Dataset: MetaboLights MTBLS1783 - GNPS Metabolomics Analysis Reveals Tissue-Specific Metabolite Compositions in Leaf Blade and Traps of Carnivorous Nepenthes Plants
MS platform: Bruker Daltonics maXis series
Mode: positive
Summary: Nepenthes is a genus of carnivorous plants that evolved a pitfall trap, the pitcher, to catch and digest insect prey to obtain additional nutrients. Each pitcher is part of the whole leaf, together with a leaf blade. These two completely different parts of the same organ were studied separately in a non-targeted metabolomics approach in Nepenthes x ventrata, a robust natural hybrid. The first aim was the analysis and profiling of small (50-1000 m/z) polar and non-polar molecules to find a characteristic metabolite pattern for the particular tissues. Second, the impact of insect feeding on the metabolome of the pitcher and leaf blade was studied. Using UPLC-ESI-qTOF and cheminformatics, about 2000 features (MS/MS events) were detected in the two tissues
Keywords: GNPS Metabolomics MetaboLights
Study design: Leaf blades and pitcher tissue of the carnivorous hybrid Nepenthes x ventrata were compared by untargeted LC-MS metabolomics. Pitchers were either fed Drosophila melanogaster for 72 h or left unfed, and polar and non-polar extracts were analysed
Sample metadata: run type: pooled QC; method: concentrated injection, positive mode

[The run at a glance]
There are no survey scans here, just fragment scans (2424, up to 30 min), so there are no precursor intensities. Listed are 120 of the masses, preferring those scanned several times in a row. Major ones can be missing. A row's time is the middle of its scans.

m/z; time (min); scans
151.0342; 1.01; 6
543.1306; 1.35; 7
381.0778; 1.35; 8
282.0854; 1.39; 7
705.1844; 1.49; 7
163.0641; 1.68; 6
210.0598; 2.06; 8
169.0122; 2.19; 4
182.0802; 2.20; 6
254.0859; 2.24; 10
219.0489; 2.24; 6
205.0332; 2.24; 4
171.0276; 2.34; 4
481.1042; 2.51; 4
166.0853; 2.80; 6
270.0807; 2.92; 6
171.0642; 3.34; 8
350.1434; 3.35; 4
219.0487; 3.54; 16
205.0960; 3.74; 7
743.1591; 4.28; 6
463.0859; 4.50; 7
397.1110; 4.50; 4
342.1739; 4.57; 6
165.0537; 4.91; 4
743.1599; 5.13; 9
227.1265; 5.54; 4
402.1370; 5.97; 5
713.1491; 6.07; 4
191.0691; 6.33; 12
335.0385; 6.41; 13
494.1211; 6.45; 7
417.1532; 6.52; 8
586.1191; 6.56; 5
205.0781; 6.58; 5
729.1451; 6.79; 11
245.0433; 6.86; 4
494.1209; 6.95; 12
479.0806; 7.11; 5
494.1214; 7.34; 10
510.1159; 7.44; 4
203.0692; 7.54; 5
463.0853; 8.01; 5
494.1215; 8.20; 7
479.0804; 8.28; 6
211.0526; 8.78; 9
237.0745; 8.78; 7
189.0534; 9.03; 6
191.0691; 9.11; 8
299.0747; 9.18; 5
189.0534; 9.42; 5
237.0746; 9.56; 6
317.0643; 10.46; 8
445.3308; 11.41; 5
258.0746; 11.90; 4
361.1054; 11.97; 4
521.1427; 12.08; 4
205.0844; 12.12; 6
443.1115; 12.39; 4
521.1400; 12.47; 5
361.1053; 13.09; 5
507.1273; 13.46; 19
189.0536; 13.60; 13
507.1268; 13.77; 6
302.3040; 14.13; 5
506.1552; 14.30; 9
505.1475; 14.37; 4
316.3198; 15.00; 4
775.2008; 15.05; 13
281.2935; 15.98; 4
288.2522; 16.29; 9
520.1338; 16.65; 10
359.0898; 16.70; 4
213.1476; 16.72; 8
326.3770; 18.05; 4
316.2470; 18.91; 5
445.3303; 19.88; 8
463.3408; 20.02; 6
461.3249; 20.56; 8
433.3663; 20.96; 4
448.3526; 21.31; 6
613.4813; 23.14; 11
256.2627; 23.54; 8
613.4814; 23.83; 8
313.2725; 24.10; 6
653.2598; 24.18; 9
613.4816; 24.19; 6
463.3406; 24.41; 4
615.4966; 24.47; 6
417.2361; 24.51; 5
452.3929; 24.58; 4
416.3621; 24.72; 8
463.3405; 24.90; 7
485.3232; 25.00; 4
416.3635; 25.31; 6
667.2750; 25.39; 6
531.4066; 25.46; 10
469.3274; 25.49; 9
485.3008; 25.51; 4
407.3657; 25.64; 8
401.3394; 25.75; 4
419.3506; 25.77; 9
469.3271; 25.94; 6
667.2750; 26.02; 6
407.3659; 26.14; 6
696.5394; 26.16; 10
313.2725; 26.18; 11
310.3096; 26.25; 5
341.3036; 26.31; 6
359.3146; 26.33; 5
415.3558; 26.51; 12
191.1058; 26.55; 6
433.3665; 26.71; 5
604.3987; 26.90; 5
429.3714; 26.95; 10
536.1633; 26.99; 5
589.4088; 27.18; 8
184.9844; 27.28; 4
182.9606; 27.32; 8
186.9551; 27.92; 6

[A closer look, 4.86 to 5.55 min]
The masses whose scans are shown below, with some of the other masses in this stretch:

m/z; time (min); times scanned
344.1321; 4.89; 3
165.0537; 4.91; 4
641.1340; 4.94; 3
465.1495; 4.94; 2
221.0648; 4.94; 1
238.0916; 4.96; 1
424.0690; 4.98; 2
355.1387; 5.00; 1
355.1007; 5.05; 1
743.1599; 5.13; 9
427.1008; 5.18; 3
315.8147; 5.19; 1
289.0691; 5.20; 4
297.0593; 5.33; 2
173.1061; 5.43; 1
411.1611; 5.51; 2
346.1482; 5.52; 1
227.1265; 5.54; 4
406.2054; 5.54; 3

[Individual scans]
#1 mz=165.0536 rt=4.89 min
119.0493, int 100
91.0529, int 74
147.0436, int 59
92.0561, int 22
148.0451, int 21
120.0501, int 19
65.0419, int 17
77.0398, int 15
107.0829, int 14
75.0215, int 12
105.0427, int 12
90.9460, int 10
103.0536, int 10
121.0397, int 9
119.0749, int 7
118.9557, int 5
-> Ion formula C9H9O3+; adduct and structure open. A better scan would help confirm this.

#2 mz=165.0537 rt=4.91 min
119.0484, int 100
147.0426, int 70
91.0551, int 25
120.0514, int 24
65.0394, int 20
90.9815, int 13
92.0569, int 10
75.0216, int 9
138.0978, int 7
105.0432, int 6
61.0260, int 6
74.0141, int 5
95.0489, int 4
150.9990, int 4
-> Ion formula C9H9O3+; adduct and structure open. A better scan would help confirm this. Estimated probability 0.98.
Assigned peaks: 119.0484 C8H7O+ (CH2O2 lost) | 95.0489 C6H7O+ (C3H2O2 lost) | 91.0551 C7H7+ (C2H2O3 lost) | 65.0394 C5H5+

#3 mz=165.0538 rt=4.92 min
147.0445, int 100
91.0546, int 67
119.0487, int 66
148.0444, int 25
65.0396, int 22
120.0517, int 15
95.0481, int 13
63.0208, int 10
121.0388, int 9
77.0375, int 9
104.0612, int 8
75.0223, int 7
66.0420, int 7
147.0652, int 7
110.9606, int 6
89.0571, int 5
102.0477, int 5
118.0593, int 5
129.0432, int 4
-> Ion formula C9H9O3+; adduct and structure open. A better scan would help confirm this. Estimated probability 0.98.
Assigned peaks: 147.0445 C9H7O2+ (H2O lost) | 119.0487 C8H7O+ (CH2O2 lost) | 95.0481 C6H7O+ (C3H2O2 lost) | 91.0546 C7H7+ (C2H2O3 lost) | 77.0375 C6H5+ (C3H4O3 lost)

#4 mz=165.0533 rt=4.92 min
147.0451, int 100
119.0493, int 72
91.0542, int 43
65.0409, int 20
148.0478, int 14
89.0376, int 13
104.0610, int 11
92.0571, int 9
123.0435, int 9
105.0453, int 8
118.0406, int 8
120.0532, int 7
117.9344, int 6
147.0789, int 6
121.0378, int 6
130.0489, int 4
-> Ion formula C9H9O3+; adduct and structure open. A better scan would help confirm this. Estimated probability 0.98.
Assigned peaks: 123.0435 C7H7O2+ (C2H2O lost) | 119.0493 C8H7O+ (CH2O2 lost) | 104.0610 C8H8+• | 91.0542 C7H7+ (C2H2O3 lost) | 89.0376 C7H5+ (C2H4O3 lost)

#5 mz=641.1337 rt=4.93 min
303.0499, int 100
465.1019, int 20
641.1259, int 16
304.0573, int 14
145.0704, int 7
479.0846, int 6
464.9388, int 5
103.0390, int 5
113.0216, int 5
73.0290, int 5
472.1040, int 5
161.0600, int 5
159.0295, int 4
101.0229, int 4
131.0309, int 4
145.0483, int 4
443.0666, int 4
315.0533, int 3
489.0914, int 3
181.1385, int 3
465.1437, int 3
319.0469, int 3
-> [M+H]+ of C27H28O18; a weak lead is Nelumboside, O=C(O)C1OC(Oc2c(-c3ccc(O)c(O)c3)oc3cc(O)cc(O)c3c2=O)C(O)C(O)C1OC1OC(CO)C(O)C(O)C1O or something close to it. Estimated probability 0.52. Class: Flavonoids.
Assigned peaks: 465.1019 C21H21O12+ | 304.0573 C15H12O7+• | 303.0499 C15H11O7+ | 161.0600 C10H9O2+ | 159.0295 C6H7O5+ | 103.0390 C4H7O3+ | 101.0229 C4H5O3+ | 73.0290 C3H5O2+

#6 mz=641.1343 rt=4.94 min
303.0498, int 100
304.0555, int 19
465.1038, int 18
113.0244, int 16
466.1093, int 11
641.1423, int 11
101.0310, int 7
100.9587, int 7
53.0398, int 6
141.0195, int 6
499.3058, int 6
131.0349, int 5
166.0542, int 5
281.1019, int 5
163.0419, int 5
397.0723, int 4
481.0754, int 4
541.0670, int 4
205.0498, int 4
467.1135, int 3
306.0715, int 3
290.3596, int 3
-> C27H29O18+; most likely C27H28O18 as [M+H]+. No structure assigned. A better scan would help confirm this. Estimated probability 0.76.
Assigned peaks: 481.0754 C24H17O11+ | 466.1093 C21H22O12+• | 465.1038 C21H21O12+ | 303.0498 C15H11O7+ | 281.1019 C14H17O6+
Ranked candidates for C27H28O18 [M+H]+: Nelumboside, O=C(O)C1OC(Oc2c(-c3ccc(O)c(O)c3)oc3cc(O)cc(O)c3c2=O)C(O)C(O)C1OC1OC(CO)C(O)C(O)C1O (4%) | O=C(O)C1OC(Oc2ccc(-c3oc4cc(O)cc(O)c4c(=O)c3OC3OC(C(O)CO)C(O)C3O)cc2O)C(O)C(O)C1O (3%) | O=C(O)C1OC(Oc2cc(O)c3c(=O)c(OC4OC(C(O)CO)C(O)C4O)c(-c4ccc(O)c(O)c4)oc3c2)C(O)C(O)C1O (3%) | other (90%)

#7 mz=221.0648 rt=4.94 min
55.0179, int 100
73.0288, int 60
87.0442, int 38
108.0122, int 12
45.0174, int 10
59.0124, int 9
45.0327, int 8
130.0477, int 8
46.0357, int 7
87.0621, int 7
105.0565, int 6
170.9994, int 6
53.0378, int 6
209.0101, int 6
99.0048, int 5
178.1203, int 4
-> C8H13O7+; most likely C8H12O7 as [M+H]+. No structure assigned. Estimated probability 0.95.
Assigned peaks: 87.0442 C4H7O2+ | 73.0288 C3H5O2+ | 59.0124 C2H3O2+ | 55.0179 C3H3O+ | 53.0378 C4H5+ | 45.0327 C2H5O+

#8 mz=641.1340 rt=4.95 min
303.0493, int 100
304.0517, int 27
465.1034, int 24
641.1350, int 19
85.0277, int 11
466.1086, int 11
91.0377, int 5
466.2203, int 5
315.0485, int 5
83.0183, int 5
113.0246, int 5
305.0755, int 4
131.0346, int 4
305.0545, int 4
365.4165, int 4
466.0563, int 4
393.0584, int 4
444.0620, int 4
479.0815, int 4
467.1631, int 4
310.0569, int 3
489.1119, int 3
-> [M+H]+ of C27H28O18; a weak lead is Nelumboside, O=C(O)C1OC(Oc2c(-c3ccc(O)c(O)c3)oc3cc(O)cc(O)c3c2=O)C(O)C(O)C1OC1OC(CO)C(O)C(O)C1O or something close to it. Estimated probability 0.52.
Assigned peaks: 641.1350 C27H29O18+ (precursor) | 465.1034 C21H21O12+ | 315.0485 C16H11O7+ | 303.0493 C15H11O7+ | 131.0346 C5H7O4+ | 85.0277 C4H5O2+

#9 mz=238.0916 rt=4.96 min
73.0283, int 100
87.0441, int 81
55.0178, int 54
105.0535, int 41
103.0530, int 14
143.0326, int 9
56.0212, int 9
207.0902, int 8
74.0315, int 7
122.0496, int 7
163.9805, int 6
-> Comes out with scan 7, and together they fit one molecule, C8H12O7, as [M+H]+ there and [M+NH4]+ here. So this ion is probably C8H16NO7+.
Assigned peaks: 87.0441 C4H7O2+ | 73.0283 C3H5O2+ | 55.0178 C3H3O+

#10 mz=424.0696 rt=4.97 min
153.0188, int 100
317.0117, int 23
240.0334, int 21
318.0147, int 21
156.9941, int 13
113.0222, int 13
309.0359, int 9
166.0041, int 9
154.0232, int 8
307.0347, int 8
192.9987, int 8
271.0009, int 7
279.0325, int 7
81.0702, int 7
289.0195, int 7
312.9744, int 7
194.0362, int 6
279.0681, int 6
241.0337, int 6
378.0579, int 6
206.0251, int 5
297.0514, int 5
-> Ion formula C18H18NO9S+; adduct and structure open. A better scan would help confirm this. Estimated probability 0.94.
Assigned peaks: 317.0117 C15H9O6S+ | 279.0681 C14H15O4S+ | 279.0325 C13H11O5S+ | 241.0337 C10H9O7+ | 192.9987 C5H5O8+ | 153.0188 C7H5O4+ | 81.0702 C6H9+

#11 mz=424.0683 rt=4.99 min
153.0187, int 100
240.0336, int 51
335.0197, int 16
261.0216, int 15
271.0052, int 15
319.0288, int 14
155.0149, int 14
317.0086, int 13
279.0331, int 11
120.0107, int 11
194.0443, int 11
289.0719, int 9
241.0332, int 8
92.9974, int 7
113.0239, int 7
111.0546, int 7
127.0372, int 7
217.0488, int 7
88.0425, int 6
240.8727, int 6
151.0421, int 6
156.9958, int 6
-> C18H18NO9S+; most likely C18H17NO9S as [M+H]+. No structure assigned. Estimated probability 0.92.
Assigned peaks: 279.0331 C13H11O5S+ | 261.0216 C13H9O4S+ | 241.0332 C10H9O7+ | 217.0488 C12H9O4+ | 194.0443 C9H8NO4+ | 156.9958 C6H5O3S+ | 153.0187 C7H5O4+ | 151.0421 C5H11O3S+ | 120.0107 C3H6NO2S+ | 113.0239 C5H5O3+
Ranked candidates for C18H17NO9S [M+H]+: NC(CSc1c(C2Oc3cc(O)cc(O)c3C(=O)C2O)ccc(O)c1O)C(=O)O (in silico) (11%) | NC(CSc1cc(C2Oc3cc(O)cc(O)c3C(=O)C2O)cc(O)c1O)C(=O)O (in silico) (3%) | other (86%)

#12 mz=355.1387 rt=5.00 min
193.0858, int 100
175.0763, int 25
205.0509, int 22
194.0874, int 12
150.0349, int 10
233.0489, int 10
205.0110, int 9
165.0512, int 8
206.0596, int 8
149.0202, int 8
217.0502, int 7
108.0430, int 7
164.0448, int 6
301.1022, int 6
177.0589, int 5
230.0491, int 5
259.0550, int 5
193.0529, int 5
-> C17H23O8+; most likely C17H22O8 as [M+H]+. No structure assigned. A better scan would help confirm this. Estimated probability 0.77.
Assigned peaks: 193.0858 C11H13O3+

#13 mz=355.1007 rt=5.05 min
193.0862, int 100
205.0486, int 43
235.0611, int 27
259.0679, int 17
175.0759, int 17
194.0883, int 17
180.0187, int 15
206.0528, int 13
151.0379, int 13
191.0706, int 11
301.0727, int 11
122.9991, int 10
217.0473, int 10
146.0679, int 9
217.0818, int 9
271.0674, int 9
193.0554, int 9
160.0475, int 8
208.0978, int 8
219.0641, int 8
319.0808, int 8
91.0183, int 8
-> C16H19O9+; most likely C16H18O9 as [M+H]+. No structure assigned. A better scan would help confirm this. Estimated probability 0.84.
Assigned peaks: 319.0808 C16H15O7+ (2 H2O lost) | 219.0641 C12H11O4+ | 205.0486 C11H9O4+ | 193.0862 C11H13O3+ | 191.0706 C11H11O3+ | 175.0759 C11H11O2+ | 151.0379 C8H7O3+
Ranked candidates for C16H18O9 [M+H]+: Biflorin, Cc1cc(=O)c2c(O)c(C3OC(CO)C(O)C(O)C3O)c(O)cc2o1 (42%) | Isobiflorin, Cc1cc(=O)c2c(O)cc(O)c(C3OC(CO)C(O)C(O)C3O)c2o1 (5%) | COc1ccc2c(O)c(C3OC(CO)C(O)C(O)C3O)c(=O)oc2c1 (4%) | other (49%)

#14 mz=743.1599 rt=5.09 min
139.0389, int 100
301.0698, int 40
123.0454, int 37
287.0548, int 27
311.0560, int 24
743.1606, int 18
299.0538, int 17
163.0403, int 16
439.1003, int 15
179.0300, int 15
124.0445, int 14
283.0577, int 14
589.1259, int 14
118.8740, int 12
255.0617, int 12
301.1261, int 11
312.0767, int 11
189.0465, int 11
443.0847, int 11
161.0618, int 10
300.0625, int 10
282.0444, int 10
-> Best ion formula, uncertain: C35H35O16S+. A better scan would help confirm this. Estimated probability 0.81.
Assigned peaks: 743.1606 C35H35O16S+ (precursor) | 443.0847 C15H23O13S+ | 312.0767 C21H12O3+• | 311.0560 C17H11O6+ | 301.1261 C18H21O2S+ | 301.0698 C16H13O6+ | 300.0625 C16H12O6+• | 299.0538 C16H11O6+ | 287.0548 C15H11O6+ | 283.0577 C20H11S+ | 139.0389 C7H7O3+

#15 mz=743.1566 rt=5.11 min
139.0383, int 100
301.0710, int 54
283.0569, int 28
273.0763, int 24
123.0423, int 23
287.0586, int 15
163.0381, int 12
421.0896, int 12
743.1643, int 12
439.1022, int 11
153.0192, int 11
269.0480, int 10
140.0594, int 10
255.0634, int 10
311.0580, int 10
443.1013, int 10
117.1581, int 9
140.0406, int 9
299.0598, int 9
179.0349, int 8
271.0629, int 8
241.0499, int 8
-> Best ion formula, uncertain: C36H32NaO16+. A better scan would help confirm this. Estimated probability 0.75.
Assigned peaks: 743.1643 C36H32NaO16+ (precursor) | 439.1022 C23H19O9+ | 311.0580 C8H16NaO11+ | 301.0710 C16H13O6+ | 299.0598 C9H15O11+ | 283.0569 C14H12NaO5+ | 273.0763 C15H13O5+ | 269.0480 C6H14NaO10+ | 255.0634 C13H12NaO4+ | 241.0499 C14H9O4+ | 163.0381 C9H7O3+ | 139.0383 C7H7O3+ | 123.0423 C5H8NaO2+

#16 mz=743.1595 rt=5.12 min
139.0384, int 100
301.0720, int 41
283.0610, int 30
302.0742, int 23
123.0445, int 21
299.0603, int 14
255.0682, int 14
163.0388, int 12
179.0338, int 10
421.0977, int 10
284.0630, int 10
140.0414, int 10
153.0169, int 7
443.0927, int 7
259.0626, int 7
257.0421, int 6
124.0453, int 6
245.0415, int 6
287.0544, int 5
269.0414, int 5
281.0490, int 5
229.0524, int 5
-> Best ion formula, uncertain: C35H35O16S+. A better scan would help confirm this. Estimated probability 0.80.
Assigned peaks: 443.0927 C26H19O5S+ | 421.0977 C16H21O13+ | 299.0603 C9H15O11+ | 287.0544 C15H11O6+ | 283.0610 C16H11O5+ | 281.0490 C9H13O10+ | 259.0626 C11H15O5S+ | 255.0682 C12H15O4S+ | 245.0415 C17H9S+ | 229.0524 C10H13O4S+ | 179.0338 C9H7O4+ | 163.0388 C9H7O3+ | 139.0384 C7H7O3+ | 123.0445 C7H7O2+

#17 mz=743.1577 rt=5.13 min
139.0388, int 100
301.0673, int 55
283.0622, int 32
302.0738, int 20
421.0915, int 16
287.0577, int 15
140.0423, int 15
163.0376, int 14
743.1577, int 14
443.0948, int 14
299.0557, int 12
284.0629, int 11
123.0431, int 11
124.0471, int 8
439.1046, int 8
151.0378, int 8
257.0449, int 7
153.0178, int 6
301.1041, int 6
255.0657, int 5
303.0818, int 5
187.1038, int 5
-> Best ion formula, uncertain: C35H35O16S+. A better scan would help confirm this. Estimated probability 0.78.
Assigned peaks: 743.1577 C35H35O16S+ (precursor) | 443.0948 C26H19O5S+ | 439.1046 C20H23O9S+ | 421.0915 C23H17O8+ | 301.1041 C21H17S+ | 301.0673 C20H13OS+ | 299.0557 C16H11O6+ | 287.0577 C12H15O6S+ | 283.0622 C13H15O5S+ | 257.0449 C14H9O5+ | 255.0657 C15H11O4+ | 153.0178 C7H5O4+ | 139.0388 C7H7O3+ | 123.0431 C7H7O2+

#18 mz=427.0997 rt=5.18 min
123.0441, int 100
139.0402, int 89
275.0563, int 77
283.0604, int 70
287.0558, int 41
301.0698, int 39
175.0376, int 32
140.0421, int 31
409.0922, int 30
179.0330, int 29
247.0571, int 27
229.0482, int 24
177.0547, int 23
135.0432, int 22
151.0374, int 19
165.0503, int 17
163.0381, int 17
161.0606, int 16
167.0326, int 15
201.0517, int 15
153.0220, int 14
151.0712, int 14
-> C22H19O9+; most likely C22H18O9 as [M+H]+. No structure assigned.

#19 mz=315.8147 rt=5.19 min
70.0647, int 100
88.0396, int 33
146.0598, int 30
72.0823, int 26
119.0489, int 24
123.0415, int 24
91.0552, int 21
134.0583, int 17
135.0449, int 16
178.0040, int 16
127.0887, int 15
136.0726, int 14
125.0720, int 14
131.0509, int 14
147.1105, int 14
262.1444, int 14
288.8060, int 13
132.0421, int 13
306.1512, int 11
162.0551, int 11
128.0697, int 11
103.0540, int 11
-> Precursor loses HCN to 288.8060. Fragments with one fitting formula: 103.0540 C8H7+, 88.0396 C3H6NO2+, 70.0647 C4H8N+. Commonly read as 70.0647 (proline immonium), though other structures fit. No formula scored well. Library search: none.

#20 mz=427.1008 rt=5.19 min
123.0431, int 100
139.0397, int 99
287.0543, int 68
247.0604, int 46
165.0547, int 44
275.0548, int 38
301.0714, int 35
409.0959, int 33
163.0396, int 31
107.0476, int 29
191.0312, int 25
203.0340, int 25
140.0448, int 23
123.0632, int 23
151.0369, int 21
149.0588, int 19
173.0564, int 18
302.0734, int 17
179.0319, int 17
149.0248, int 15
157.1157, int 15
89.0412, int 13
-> Best ion formula, uncertain: C22H19O9+. Estimated probability 0.89.
Assigned peaks: 301.0714 C16H13O6+ | 287.0543 C15H11O6+ | 275.0548 C14H11O6+ | 247.0604 C13H11O5+ | 203.0340 C11H7O4+ | 165.0547 C9H9O3+ | 163.0396 C9H7O3+ | 149.0588 C9H9O2+ | 139.0397 C7H7O3+ | 123.0431 C7H7O2+

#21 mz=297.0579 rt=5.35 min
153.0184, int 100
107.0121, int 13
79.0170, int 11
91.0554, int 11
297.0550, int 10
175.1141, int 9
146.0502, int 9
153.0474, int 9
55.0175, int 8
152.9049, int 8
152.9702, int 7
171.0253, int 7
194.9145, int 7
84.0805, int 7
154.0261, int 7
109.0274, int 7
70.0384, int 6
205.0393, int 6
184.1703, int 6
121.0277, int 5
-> C13H13O8+; most likely C13H12O8 as [M+H]+. No structure assigned. A better scan would help confirm this. Estimated probability 0.79.
Assigned peaks: 153.0184 C7H5O4+ | 121.0277 C7H5O2+ | 109.0274 C6H5O2+ | 79.0170 C5H3O+ | 55.0175 C3H3O+

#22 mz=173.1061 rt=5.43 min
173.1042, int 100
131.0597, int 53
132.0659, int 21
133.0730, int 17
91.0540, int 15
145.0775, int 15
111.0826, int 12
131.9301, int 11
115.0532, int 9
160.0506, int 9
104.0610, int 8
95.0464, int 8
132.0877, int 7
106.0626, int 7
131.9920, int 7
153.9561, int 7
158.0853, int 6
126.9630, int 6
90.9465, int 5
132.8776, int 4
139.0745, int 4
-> Precursor loses C3H6 to 131.0597. Fragments with one fitting formula: 131.0597 C8H7N2+, 91.0540 C7H7+. Commonly read as 91.0540 (benzyl or tropylium), though other structures fit. No formula scored well. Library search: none.

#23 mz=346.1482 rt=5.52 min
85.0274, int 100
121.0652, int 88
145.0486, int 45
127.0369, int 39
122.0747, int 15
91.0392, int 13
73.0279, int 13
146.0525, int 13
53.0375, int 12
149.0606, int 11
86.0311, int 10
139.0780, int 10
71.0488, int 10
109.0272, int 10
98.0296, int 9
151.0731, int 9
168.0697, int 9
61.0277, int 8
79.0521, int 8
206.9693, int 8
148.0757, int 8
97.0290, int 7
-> C15H24NO8+; most likely C15H20O8 as [M+NH4]+. No structure assigned. A better scan would help confirm this. Estimated probability 0.92.
Assigned peaks: 145.0486 C6H9O4+ | 121.0652 C8H9O+ | 97.0290 C5H5O2+ | 91.0392 C3H7O3+ | 85.0274 C4H5O2+ | 73.0279 C3H5O2+ | 71.0488 C4H7O+ | 61.0277 C2H5O2+

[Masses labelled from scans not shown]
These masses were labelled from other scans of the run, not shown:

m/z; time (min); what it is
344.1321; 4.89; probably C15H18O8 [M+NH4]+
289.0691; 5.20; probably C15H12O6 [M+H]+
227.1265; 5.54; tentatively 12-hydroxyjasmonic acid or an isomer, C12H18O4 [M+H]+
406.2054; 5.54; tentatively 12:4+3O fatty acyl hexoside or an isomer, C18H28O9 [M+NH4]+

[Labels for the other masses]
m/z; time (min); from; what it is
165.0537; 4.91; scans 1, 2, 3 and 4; probably C9H9O3+
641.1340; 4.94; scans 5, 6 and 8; tentatively Nelumboside or an isomer, C27H28O18 [M+H]+
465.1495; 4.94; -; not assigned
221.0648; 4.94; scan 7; probably C8H12O7 [M+H]+
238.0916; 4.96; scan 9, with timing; probably [M+NH4]+ of the molecule that gives 221.0648 (C8H12O7)
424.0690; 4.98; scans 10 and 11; probably C18H17NO9S [M+H]+
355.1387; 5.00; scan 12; probably C17H22O8 [M+H]+
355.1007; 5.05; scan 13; probably C16H18O9 [M+H]+
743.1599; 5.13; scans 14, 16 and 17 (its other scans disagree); tentatively C35H35O16S+
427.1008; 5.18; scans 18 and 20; probably C22H18O9 [M+H]+
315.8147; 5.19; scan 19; not assigned
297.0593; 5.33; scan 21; probably C13H12O8 [M+H]+
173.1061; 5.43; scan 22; not assigned
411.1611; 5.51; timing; probably [M+Na]+ of the molecule that gives 406.2054 (tentatively 12:4+3O fatty acyl hexoside or an isomer)
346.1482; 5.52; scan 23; probably C15H20O8 [M+NH4]+

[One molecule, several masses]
- At 4.94 min, 2 masses probably come from one molecule, C8H12O7: 221.0648 [M+H]+ and 238.0916 [M+NH4]+.
- At 5.54 min, 2 masses probably come from one molecule, tentatively 12:4+3O fatty acyl hexoside or an isomer (C18H28O9): 406.2054 [M+NH4]+ and 411.1611 [M+Na]+.